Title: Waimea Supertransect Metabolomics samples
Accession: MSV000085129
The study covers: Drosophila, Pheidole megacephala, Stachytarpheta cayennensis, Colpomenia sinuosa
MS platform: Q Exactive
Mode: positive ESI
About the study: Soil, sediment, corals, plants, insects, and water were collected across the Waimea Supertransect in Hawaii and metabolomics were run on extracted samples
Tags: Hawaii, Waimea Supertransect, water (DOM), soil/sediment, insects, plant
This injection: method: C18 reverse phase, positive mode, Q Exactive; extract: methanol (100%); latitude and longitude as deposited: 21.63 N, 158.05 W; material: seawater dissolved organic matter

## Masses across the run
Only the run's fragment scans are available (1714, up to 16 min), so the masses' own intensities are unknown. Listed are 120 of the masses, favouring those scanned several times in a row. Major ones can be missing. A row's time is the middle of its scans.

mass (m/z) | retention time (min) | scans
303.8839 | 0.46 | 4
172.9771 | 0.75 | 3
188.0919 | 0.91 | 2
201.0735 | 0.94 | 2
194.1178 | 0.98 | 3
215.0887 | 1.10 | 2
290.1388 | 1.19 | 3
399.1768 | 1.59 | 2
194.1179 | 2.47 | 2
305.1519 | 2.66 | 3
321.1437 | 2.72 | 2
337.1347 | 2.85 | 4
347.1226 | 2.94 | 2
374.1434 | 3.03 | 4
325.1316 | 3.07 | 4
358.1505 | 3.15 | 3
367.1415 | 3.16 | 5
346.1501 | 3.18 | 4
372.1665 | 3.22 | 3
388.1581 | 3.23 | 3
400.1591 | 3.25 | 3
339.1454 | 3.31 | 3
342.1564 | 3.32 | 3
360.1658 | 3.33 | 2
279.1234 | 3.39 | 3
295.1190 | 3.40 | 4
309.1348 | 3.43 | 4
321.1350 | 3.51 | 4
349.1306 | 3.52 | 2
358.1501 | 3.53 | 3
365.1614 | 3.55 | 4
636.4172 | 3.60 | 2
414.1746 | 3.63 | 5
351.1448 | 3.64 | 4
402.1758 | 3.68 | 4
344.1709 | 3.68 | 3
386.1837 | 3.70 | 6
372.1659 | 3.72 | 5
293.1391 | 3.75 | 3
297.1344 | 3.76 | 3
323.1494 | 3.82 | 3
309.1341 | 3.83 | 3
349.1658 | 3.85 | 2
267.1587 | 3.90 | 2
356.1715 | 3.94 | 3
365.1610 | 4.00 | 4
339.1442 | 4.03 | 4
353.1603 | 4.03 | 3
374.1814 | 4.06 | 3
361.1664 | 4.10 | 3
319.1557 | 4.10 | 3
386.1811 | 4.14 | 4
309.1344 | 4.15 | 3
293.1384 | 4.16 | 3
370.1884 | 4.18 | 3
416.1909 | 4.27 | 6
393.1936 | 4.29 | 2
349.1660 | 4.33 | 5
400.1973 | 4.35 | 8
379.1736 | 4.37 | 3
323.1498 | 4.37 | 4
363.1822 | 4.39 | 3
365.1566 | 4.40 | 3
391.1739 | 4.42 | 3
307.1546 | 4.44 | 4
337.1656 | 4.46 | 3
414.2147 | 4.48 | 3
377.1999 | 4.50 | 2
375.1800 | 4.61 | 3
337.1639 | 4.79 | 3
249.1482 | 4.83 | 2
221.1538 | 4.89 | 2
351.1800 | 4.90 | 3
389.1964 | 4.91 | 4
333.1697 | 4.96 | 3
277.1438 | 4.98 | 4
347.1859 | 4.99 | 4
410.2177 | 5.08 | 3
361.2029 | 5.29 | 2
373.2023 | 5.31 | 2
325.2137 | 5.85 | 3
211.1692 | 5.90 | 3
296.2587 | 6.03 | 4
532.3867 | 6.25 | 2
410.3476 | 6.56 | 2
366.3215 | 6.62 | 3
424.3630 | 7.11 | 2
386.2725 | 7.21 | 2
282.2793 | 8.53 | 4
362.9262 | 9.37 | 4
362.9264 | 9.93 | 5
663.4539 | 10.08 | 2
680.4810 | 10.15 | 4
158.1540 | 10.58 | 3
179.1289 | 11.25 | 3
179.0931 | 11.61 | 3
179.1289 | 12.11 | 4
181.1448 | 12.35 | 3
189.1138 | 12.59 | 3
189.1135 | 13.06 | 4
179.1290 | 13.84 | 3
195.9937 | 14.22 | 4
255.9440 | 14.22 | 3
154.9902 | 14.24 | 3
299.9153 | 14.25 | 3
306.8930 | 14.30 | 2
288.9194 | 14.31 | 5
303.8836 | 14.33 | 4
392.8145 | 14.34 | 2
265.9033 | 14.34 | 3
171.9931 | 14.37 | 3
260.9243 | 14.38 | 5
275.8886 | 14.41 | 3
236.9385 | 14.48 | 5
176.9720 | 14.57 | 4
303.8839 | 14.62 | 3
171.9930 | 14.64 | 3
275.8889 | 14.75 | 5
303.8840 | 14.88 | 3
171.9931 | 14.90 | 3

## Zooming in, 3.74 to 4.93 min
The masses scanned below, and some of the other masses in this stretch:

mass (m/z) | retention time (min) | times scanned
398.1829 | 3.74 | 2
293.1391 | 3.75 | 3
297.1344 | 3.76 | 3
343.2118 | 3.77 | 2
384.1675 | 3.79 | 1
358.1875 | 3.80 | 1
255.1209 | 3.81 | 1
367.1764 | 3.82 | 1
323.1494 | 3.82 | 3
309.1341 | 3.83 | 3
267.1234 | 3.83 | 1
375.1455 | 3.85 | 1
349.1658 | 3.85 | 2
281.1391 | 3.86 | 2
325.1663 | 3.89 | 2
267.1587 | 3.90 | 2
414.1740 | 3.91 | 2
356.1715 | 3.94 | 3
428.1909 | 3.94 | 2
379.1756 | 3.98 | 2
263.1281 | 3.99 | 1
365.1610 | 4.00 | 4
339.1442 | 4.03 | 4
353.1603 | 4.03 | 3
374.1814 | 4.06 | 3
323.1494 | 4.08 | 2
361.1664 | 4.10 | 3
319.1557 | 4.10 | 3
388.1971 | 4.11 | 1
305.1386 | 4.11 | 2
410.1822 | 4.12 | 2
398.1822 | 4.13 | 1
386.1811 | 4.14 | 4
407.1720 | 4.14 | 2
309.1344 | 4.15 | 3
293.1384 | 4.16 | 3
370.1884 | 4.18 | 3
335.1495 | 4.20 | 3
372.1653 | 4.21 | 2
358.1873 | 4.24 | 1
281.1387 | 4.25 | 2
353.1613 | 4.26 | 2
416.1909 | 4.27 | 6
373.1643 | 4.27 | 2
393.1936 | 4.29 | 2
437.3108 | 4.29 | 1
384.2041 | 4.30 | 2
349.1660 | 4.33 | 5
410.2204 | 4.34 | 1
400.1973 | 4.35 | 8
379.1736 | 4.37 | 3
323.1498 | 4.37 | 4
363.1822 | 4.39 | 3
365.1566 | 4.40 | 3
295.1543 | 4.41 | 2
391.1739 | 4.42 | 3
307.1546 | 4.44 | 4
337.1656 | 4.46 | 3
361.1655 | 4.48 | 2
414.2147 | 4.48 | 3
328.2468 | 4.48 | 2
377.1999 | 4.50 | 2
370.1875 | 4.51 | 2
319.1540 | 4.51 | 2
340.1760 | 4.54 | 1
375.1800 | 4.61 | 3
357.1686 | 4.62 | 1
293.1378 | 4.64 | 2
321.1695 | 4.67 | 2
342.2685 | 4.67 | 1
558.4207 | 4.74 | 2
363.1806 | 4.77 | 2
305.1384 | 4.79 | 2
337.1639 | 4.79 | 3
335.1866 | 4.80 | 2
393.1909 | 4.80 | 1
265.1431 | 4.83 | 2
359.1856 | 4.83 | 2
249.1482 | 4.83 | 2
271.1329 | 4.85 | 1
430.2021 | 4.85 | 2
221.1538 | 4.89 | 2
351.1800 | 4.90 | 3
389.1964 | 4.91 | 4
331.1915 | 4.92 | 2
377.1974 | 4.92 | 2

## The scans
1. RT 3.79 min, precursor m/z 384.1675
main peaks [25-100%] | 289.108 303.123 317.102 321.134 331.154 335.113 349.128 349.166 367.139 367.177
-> C18H26NO8+; most likely C18H22O8 as [M+NH4]+. No structure assigned.
Peak assignments:
  289.108 = C16H17O5+
  303.123 = C17H19O5+
  317.102 = C17H17O6+
  321.134 = C17H21O6+ (CH5NO2 lost)
  335.113 = C17H19O7+
  349.128 = C18H21O7+ (H2O + NH3 lost)
  367.139 = C18H23O8+ (NH3 lost)

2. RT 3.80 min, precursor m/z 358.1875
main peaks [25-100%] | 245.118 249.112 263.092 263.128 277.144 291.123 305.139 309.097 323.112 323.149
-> C17H28NO7+; most likely C17H24O7 as [M+NH4]+. No structure assigned.
Peak assignments:
  245.118 = C15H17O3+
  249.112 = C14H17O4+
  263.092 = C14H15O5+
  263.128 = C15H19O4+
  277.144 = C16H21O4+
  291.123 = C16H19O5+
  305.139 = C17H21O5+ (2 H2O + NH3 lost)
  323.149 = C17H23O6+ (H2O + NH3 lost)

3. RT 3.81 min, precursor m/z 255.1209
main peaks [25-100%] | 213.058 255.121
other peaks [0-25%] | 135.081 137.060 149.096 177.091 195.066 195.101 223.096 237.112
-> Tentative composition C11H20NaO5+. Another ion of the same compound would help confirm this.

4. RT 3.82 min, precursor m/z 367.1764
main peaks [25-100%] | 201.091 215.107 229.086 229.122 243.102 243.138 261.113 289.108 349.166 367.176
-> Tentative composition C19H27O7+.
Peak assignments:
  201.091 = C13H13O2+ (C6H14O5 lost)
  215.107 = C14H15O2+ (C5H12O5 lost)
  243.138 = C16H19O2+ (C3H8O5 lost)
  261.113 = C15H17O4+ (C4H10O3 lost)
  289.108 = C16H17O5+
  349.166 = C19H25O6+ (H2O lost)
  367.176 = C19H27O7+ precursor

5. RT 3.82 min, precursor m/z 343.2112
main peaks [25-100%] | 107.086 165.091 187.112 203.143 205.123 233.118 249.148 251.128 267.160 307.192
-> Tentative composition C18H31O6+.
Peak assignments:
  107.086 = C8H11+
  165.091 = C10H13O2+ (C8H18O4 lost)
  187.112 = C13H15O+
  249.148 = C15H21O3+
  267.160 = C15H23O4+ (C3H8O2 lost)
  307.192 = C18H27O4+ (2 H2O lost)

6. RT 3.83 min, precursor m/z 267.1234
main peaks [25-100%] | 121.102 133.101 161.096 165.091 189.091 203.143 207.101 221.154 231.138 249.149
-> Tentative composition C14H19O5+.
Peak assignments:
  121.102 = C9H13+ (C5H6O5 lost)
  133.101 = C10H13+ (C4H6O5 lost)
  161.096 = C11H13O+ (C3H6O4 lost)
  165.091 = C10H13O2+ (C4H6O3 lost)
  189.091 = C12H13O2+ (C2H6O3 lost)

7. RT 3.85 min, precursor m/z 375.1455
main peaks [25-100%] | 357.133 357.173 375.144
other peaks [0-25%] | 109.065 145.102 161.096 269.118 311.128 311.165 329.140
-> Tentative composition C20H23O7+. A better scan would help confirm this.
Peak assignments:
  109.065 = C7H9O+
  145.102 = C11H13+
  161.096 = C11H13O+
  269.118 = C17H17O3+ (C3H6O4 lost)
  311.128 = C19H19O4+ (CH2O2 + H2O lost)
  329.140 = C19H21O5+ (CH2O2 lost)
  357.133 = C20H21O6+ (H2O lost)
  375.144 = C20H23O7+ precursor

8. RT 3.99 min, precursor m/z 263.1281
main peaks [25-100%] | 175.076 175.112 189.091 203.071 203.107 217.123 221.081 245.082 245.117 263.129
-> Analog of Terrecyclic Acid (C=C1C(=O)CC2C3CCC(C(=O)O)C12CC3(C)C); mass difference +13.9793, +O -H2. Ion C15H19O4+, neutral C15H18O4. Treat the relationship as a lead only.
Peak assignments:
  175.076 = C11H11O2+ (C4H8O2 lost)
  175.112 = C12H15O+ (C3H4O3 lost)
  189.091 = C12H13O2+ (C3H6O2 lost)
  203.107 = C13H15O2+ (C2H4O2 lost)
  217.123 = C14H17O2+ (CH2O2 lost)
  245.117 = C15H17O3+ (H2O lost)
  263.129 = C15H19O4+ precursor

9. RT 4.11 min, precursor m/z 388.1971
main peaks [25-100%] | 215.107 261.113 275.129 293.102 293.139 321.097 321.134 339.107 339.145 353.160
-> C18H30NO8+; most likely C18H26O8 as [M+NH4]+. No structure assigned.
Peak assignments:
  261.113 = C15H17O4+
  275.129 = C16H19O4+
  293.102 = C15H17O6+
  293.139 = C16H21O5+
  321.134 = C17H21O6+
  339.145 = C17H23O7+
  353.160 = C18H25O7+ (H2O + NH3 lost)

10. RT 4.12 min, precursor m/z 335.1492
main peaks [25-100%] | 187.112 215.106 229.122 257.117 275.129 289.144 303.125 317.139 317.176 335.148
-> The ion is C18H23O6+.
Peak assignments:
  187.112 = C13H15O+ (C5H8O5 lost)
  229.122 = C15H17O2+ (C3H6O4 lost)
  275.129 = C16H19O4+ (C2H4O2 lost)
  289.144 = C17H21O4+ (CH2O2 lost)
  303.125 = C17H19O5+ (CH4O lost)
  317.139 = C18H21O5+ (H2O lost)
  335.148 = C18H23O6+ precursor

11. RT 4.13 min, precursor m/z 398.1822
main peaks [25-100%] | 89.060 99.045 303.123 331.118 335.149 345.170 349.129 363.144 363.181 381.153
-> C19H28NO8+; most likely C19H24O8 as [M+NH4]+. No structure assigned.
Peak assignments:
  89.060 = C4H9O2+
  99.045 = C5H7O2+
  303.123 = C17H19O5+
  331.118 = C18H19O6+
  335.149 = C18H23O6+ (CH5NO2 lost)
  349.129 = C18H21O7+
  363.144 = C19H23O7+ (H2O + NH3 lost)

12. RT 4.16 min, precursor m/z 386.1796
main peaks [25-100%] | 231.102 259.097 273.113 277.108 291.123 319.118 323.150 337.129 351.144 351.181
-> C18H28NO8+; most likely C18H24O8 as [M+NH4]+. No structure assigned.
Peak assignments:
  259.097 = C15H15O4+
  273.113 = C16H17O4+
  277.108 = C15H17O5+
  291.123 = C16H19O5+
  319.118 = C17H19O6+
  323.150 = C17H23O6+ (CH5NO2 lost)
  337.129 = C17H21O7+
  351.144 = C18H23O7+ (H2O + NH3 lost)

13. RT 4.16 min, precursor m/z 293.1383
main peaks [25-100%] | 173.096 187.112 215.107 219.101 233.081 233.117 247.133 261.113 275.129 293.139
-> The ion is C16H21O5+.
Peak assignments:
  173.096 = C12H13O+ (C4H8O4 lost)
  187.112 = C13H15O+ (C3H6O4 lost)
  215.107 = C14H15O2+ (C2H6O3 lost)
  233.081 = C13H13O4+ (C3H8O lost)
  233.117 = C14H17O3+ (C2H4O2 lost)
  247.133 = C15H19O3+ (CH2O2 lost)
  261.113 = C15H17O4+ (CH4O lost)
  275.129 = C16H19O4+ (H2O lost)
  293.139 = C16H21O5+ precursor

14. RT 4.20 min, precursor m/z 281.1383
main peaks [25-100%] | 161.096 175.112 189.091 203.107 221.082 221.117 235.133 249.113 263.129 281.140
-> The ion is C15H21O5+.
Peak assignments:
  161.096 = C11H13O+ (C4H8O4 lost)
  175.112 = C12H15O+ (C3H6O4 lost)
  189.091 = C12H13O2+ (C3H8O3 lost)
  203.107 = C13H15O2+ (C2H6O3 lost)
  221.082 = C12H13O4+ (C3H8O lost)
  221.117 = C13H17O3+ (C2H4O2 lost)
  235.133 = C14H19O3+ (CH2O2 lost)
  249.113 = C14H17O4+ (CH4O lost)
  263.129 = C15H19O4+ (H2O lost)
  281.140 = C15H21O5+ precursor

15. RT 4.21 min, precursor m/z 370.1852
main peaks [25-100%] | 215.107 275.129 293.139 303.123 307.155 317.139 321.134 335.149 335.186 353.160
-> C18H28NO7+; most likely C18H24O7 as [M+NH4]+. No structure assigned.
Peak assignments:
  275.129 = C16H19O4+
  293.139 = C16H21O5+ (C2H7NO2 lost)
  303.123 = C17H19O5+
  307.155 = C17H23O5+ (CH5NO2 lost)
  317.139 = C18H21O5+ (2 H2O + NH3 lost)
  321.134 = C17H21O6+
  335.149 = C18H23O6+ (H2O + NH3 lost)
  353.160 = C18H25O7+ (NH3 lost)

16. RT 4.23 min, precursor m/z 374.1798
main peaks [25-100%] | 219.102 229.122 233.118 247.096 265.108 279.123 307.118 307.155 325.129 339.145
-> C17H28NO8+; most likely C17H24O8 as [M+NH4]+. No structure assigned.
Peak assignments:
  229.122 = C15H17O2+
  233.118 = C14H17O3+
  265.108 = C14H17O5+
  279.123 = C15H19O5+
  307.118 = C16H19O6+
  325.129 = C16H21O7+
  339.145 = C17H23O7+ (H2O + NH3 lost)

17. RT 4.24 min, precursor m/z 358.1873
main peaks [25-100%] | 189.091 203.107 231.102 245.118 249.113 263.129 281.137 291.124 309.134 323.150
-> C17H28NO7+; most likely C17H24O7 as [M+NH4]+. No structure assigned.
Peak assignments:
  189.091 = C12H13O2+
  231.102 = C14H15O3+
  245.118 = C15H17O3+
  249.113 = C14H17O4+
  263.129 = C15H19O4+
  291.124 = C16H19O5+
  309.134 = C16H21O6+
  323.150 = C17H23O6+ (H2O + NH3 lost)

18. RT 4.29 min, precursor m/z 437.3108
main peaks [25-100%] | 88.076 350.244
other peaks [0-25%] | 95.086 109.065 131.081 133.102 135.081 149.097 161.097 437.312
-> C23H41N4O4+; most likely C23H40N4O4 as [M+H]+. No structure assigned. Class: Oxazinanes.
Candidates for C23H40N4O4 [M+H]+, with the chance of each:
  O=C(NC1CCC(CC2CCC(NC(=O)N3CCOCC3)CC2)CC1)N1CCOCC1 (in silico) 0.22
  none of these 0.78
Peak assignments:
  88.076 = C4H10NO+
  350.244 = C19H32N3O3+ (C4H9NO lost)
  437.312 = C23H41N4O4+ precursor

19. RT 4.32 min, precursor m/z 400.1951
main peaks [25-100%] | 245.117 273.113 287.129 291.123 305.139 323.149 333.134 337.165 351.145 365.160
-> C19H30NO8+; most likely C19H26O8 as [M+NH4]+. No structure assigned.
Peak assignments:
  273.113 = C16H17O4+
  287.129 = C17H19O4+
  291.123 = C16H19O5+
  305.139 = C17H21O5+
  323.149 = C17H23O6+ (C2H7NO2 lost)
  333.134 = C18H21O6+
  337.165 = C18H25O6+ (CH5NO2 lost)
  351.145 = C18H23O7+
  365.160 = C19H25O7+ (H2O + NH3 lost)

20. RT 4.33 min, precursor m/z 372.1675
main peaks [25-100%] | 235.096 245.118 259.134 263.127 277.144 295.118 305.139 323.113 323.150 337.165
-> C17H26NO8+; most likely C17H22O8 as [M+NH4]+. No structure assigned.
Peak assignments:
  235.096 = C13H15O4+ (C4H11NO4 lost)
  245.118 = C15H17O3+
  259.134 = C16H19O3+
  277.144 = C16H21O4+ (CH5NO4 lost)
  295.118 = C15H19O6+ (C2H7NO2 lost)
  323.113 = C16H19O7+

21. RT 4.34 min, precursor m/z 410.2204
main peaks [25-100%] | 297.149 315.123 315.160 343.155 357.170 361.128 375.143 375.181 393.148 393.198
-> C21H32NO7+; most likely C21H28O7 as [M+NH4]+. No structure assigned.
Peak assignments:
  297.149 = C19H21O3+
  315.123 = C18H19O5+
  315.160 = C19H23O4+
  343.155 = C20H23O5+
  357.170 = C21H25O5+ (2 H2O + NH3 lost)
  375.181 = C21H27O6+ (H2O + NH3 lost)

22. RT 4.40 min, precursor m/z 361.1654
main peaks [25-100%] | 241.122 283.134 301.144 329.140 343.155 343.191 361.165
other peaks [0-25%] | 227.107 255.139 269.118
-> The ion is C20H25O6+.
Peak assignments:
  227.107 = C15H15O2+ (C5H10O4 lost)
  241.122 = C16H17O2+ (C4H8O4 lost)
  255.139 = C17H19O2+ (C3H6O4 lost)
  269.118 = C17H17O3+ (C3H8O3 lost)
  283.134 = C18H19O3+ (C2H6O3 lost)
  301.144 = C18H21O4+ (C2H4O2 lost)
  329.140 = C19H21O5+ (CH4O lost)
  343.155 = C20H23O5+ (H2O lost)
  361.165 = C20H25O6+ precursor

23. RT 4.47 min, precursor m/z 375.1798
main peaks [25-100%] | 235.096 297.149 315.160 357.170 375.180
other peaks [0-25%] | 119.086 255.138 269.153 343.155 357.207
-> The ion is C21H27O6+. Class: Prenol lipids.
Peak assignments:
  119.086 = C9H11+
  235.096 = C13H15O4+ (C8H12O2 lost)
  255.138 = C17H19O2+ (C4H8O4 lost)
  297.149 = C19H21O3+ (C2H6O3 lost)
  315.160 = C19H23O4+ (C2H4O2 lost)
  343.155 = C20H23O5+ (CH4O lost)
  357.170 = C21H25O5+ (H2O lost)
  375.180 = C21H27O6+ precursor

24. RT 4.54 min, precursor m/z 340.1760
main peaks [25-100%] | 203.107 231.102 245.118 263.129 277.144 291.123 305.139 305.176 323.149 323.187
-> C17H26NO6+; most likely C17H22O6 as [M+NH4]+. No structure assigned.
Peak assignments:
  203.107 = C13H15O2+ (C4H11NO4 lost)
  231.102 = C14H15O3+
  245.118 = C15H17O3+
  263.129 = C15H19O4+ (C2H7NO2 lost)
  277.144 = C16H21O4+ (CH5NO2 lost)
  291.123 = C16H19O5+
  305.139 = C17H21O5+ (H2O + NH3 lost)
  323.149 = C17H23O6+ (NH3 lost)

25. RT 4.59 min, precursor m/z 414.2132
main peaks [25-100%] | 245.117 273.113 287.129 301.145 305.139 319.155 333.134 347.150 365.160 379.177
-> C20H32NO8+; most likely C20H28O8 as [M+NH4]+. No structure assigned.
Peak assignments:
  287.129 = C17H19O4+
  301.145 = C18H21O4+
  305.139 = C17H21O5+
  319.155 = C18H23O5+
  333.134 = C18H21O6+
  347.150 = C19H23O6+
  365.160 = C19H25O7+
  379.177 = C20H27O7+ (H2O + NH3 lost)

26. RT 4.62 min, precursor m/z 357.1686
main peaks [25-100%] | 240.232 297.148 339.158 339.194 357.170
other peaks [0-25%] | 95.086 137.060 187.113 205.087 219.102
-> Tentative composition C21H25O5+. A better scan would help confirm this.
Peak assignments:
  95.086 = C7H11+
  137.060 = C8H9O2+
  187.113 = C13H15O+ (C8H10O4 lost)
  205.087 = C12H13O3+ (C9H12O2 lost)
  219.102 = C13H15O3+ (C8H10O2 lost)
  357.170 = C21H25O5+ precursor

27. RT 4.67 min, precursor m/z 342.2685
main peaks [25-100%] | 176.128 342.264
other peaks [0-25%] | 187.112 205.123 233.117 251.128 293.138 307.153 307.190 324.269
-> Unknown.

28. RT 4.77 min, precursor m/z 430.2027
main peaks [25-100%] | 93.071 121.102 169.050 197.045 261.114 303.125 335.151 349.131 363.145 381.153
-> Reads as calcium adduct ion (CaC15H38N2O7S+).

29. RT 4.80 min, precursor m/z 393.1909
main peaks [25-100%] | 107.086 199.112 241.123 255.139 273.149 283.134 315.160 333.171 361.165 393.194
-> C21H29O7+; most likely C21H28O7 as [M+H]+. No structure assigned.
Peak assignments:
  107.086 = C8H11+
  199.112 = C14H15O+ (C7H14O6 lost)
  241.123 = C16H17O2+ (C5H12O5 lost)
  255.139 = C17H19O2+ (C4H10O5 lost)
  273.149 = C17H21O3+ (C4H8O4 lost)
  283.134 = C18H19O3+
  315.160 = C19H23O4+ (C2H6O3 lost)
  333.171 = C19H25O5+ (C2H4O2 lost)
  361.165 = C20H25O6+ (CH4O lost)
  393.194 = C21H29O7+ precursor

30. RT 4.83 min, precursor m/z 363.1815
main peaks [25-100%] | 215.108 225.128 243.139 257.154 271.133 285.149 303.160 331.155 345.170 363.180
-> C20H27O6+; most likely C20H26O6 as [M+H]+. No structure assigned.
Peak assignments:
  215.108 = C14H15O2+ (C6H12O4 lost)
  225.128 = C16H17O+ (C4H10O5 lost)
  243.139 = C16H19O2+ (C4H8O4 lost)
  257.154 = C17H21O2+ (C3H6O4 lost)
  271.133 = C17H19O3+ (C3H8O3 lost)
  285.149 = C18H21O3+ (C2H6O3 lost)
  303.160 = C18H23O4+ (C2H4O2 lost)
  331.155 = C19H23O5+ (CH4O lost)
  345.170 = C20H25O5+ (H2O lost)
  363.180 = C20H27O6+ precursor

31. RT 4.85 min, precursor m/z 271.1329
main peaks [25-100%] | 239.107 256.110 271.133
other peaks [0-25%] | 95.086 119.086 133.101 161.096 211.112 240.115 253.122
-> The ion is C17H19O3+.
Peak assignments:
  95.086 = C7H11+ (C10H8O3 lost)
  119.086 = C9H11+ (C8H8O3 lost)
  133.101 = C10H13+ (C7H6O3 lost)
  161.096 = C11H13O+ (C6H6O2 lost)
  211.112 = C15H15O+ (C2H4O2 lost)
  239.107 = C16H15O2+ (CH4O lost)
  240.115 = C16H16O2+•
  256.110 = C16H16O3+•
  271.133 = C17H19O3+ precursor

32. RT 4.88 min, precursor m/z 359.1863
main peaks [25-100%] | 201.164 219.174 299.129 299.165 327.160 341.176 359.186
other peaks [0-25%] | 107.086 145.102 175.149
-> The ion is C21H27O5+. A better scan would help confirm this.
Peak assignments:
  107.086 = C8H11+
  145.102 = C11H13+
  175.149 = C13H19+ (C8H8O5 lost)
  201.164 = C15H21+ (C6H6O5 lost)
  219.174 = C15H23O+ (C6H4O4 lost)
  299.129 = C18H19O4+ (C3H8O lost)
  299.165 = C19H23O3+ (C2H4O2 lost)
  327.160 = C20H23O4+ (CH4O lost)
  341.176 = C21H25O4+ (H2O lost)
  359.186 = C21H27O5+ precursor

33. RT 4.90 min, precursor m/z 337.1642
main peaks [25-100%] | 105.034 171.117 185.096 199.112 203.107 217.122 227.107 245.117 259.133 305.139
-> C18H25O6+; most likely C18H24O6 as [M+H]+. No structure assigned.
Peak assignments:
  105.034 = C7H5O+
  171.117 = C13H15+ (C5H10O6 lost)
  185.096 = C13H13O+ (C5H12O5 lost)
  199.112 = C14H15O+ (C4H10O5 lost)
  203.107 = C13H15O2+ (C5H10O4 lost)
  217.122 = C14H17O2+ (C4H8O4 lost)
  227.107 = C15H15O2+
  245.117 = C15H17O3+ (C3H8O3 lost)
  259.133 = C16H19O3+ (C2H6O3 lost)
  305.139 = C17H21O5+ (CH4O lost)

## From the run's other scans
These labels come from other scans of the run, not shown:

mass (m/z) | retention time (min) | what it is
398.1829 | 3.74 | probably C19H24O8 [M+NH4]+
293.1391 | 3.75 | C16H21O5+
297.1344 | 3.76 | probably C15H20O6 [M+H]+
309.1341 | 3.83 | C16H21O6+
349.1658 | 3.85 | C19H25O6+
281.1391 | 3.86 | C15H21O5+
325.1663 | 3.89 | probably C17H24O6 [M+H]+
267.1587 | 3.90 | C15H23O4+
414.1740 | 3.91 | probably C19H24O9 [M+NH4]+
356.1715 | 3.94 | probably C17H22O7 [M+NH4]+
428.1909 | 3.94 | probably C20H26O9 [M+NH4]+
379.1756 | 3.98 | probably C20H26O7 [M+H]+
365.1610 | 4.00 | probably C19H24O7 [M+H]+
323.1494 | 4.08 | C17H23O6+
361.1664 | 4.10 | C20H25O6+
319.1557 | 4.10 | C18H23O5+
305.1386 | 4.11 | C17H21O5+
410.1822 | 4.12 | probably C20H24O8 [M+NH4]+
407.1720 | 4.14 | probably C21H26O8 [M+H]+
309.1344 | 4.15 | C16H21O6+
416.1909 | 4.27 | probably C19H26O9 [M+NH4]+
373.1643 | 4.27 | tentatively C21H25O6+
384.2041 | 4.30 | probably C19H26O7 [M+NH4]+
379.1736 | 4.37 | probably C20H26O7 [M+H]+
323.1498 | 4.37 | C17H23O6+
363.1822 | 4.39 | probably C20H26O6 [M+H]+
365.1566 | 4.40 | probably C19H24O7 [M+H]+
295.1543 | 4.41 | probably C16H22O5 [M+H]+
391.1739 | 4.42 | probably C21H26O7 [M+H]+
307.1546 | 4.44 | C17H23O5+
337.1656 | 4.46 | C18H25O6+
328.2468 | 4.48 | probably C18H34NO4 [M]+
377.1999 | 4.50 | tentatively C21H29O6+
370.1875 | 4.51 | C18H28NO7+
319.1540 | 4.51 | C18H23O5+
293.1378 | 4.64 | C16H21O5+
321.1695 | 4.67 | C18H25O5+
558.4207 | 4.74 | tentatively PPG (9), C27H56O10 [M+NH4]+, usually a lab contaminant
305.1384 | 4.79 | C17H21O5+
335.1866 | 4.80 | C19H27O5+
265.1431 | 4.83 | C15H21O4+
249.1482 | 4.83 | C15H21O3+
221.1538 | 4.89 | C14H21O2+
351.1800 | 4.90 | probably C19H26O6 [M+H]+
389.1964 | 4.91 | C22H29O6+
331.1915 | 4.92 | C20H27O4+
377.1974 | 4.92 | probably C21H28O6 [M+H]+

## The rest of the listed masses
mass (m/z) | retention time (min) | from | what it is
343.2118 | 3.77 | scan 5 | tentatively C18H31O6+
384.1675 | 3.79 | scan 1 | probably C18H22O8 [M+NH4]+
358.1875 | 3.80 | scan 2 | probably C17H24O7 [M+NH4]+
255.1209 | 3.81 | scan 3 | tentatively C11H20NaO5+
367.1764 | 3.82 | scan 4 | tentatively C19H27O7+
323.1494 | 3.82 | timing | probably [M+H-H2O]+ of the molecule that gives 358.1875 (C17H24O7)
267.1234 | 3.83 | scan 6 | tentatively C14H19O5+
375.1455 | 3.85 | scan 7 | tentatively C20H23O7+
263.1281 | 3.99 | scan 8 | C15H19O4+
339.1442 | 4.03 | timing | probably [M+H-H2O]+ of the molecule that gives 374.1814 (C17H24O8)
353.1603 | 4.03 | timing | probably [M+H-H2O]+ of the molecule that gives 388.1971 (C18H26O8)
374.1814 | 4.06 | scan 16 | probably C17H24O8 [M+NH4]+
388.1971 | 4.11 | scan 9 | probably C18H26O8 [M+NH4]+
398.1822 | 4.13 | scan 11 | probably C19H24O8 [M+NH4]+
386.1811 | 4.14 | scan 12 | probably C18H24O8 [M+NH4]+
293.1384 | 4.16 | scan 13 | C16H21O5+
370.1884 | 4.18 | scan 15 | probably C18H24O7 [M+NH4]+
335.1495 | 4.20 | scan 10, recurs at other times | C18H23O6+ (perhaps background, or a peak's tail)
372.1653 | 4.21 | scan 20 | probably C17H22O8 [M+NH4]+
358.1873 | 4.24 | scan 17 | probably C17H24O7 [M+NH4]+
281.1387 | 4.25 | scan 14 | C15H21O5+
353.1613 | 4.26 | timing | probably [M+H]+ of the molecule that gives 370.1884 (C18H24O7)
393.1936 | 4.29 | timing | probably [M+H]+ of the molecule that gives 410.2204 (C21H28O7)
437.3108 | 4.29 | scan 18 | probably C23H40N4O4 [M+H]+
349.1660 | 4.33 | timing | probably [M+H-H2O]+ of the molecule that gives 384.2041 (C19H26O7)
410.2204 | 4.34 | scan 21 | probably C21H28O7 [M+NH4]+
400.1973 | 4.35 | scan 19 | probably C19H26O8 [M+NH4]+
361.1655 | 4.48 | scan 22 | C20H25O6+
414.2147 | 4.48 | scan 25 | probably C20H28O8 [M+NH4]+
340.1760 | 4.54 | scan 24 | probably C17H22O6 [M+NH4]+
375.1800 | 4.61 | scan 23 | C21H27O6+
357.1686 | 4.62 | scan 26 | tentatively C21H25O5+
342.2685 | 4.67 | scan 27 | unknown
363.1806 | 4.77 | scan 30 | probably C20H26O6 [M+H]+
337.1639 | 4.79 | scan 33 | probably C18H24O6 [M+H]+
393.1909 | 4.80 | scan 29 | probably C21H28O7 [M+H]+
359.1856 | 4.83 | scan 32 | probably C21H27O5+
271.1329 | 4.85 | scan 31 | C17H19O3+
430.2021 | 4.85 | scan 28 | probably a calcium adduct ion

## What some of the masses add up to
- At 3.80 min, 2 masses probably come from one molecule, C17H24O7: 358.1875 [M+NH4]+ and 323.1494 [M+H-H2O]+.
- At 4.06 min, 2 masses probably come from one molecule, C17H24O8: 374.1814 [M+NH4]+ and 339.1442 [M+H-H2O]+.
- At 4.11 min, 2 masses probably come from one molecule, C18H26O8: 388.1971 [M+NH4]+ and 353.1603 [M+H-H2O]+.
- At 4.18 min, 2 masses probably come from one molecule, C18H24O7: 370.1884 [M+NH4]+ and 353.1613 [M+H]+.
- At 4.30 min, 2 masses probably come from one molecule, C19H26O7: 384.2041 [M+NH4]+ and 349.1660 [M+H-H2O]+.
- At 4.34 min, 2 masses probably come from one molecule, C21H28O7: 410.2204 [M+NH4]+ and 393.1936 [M+H]+.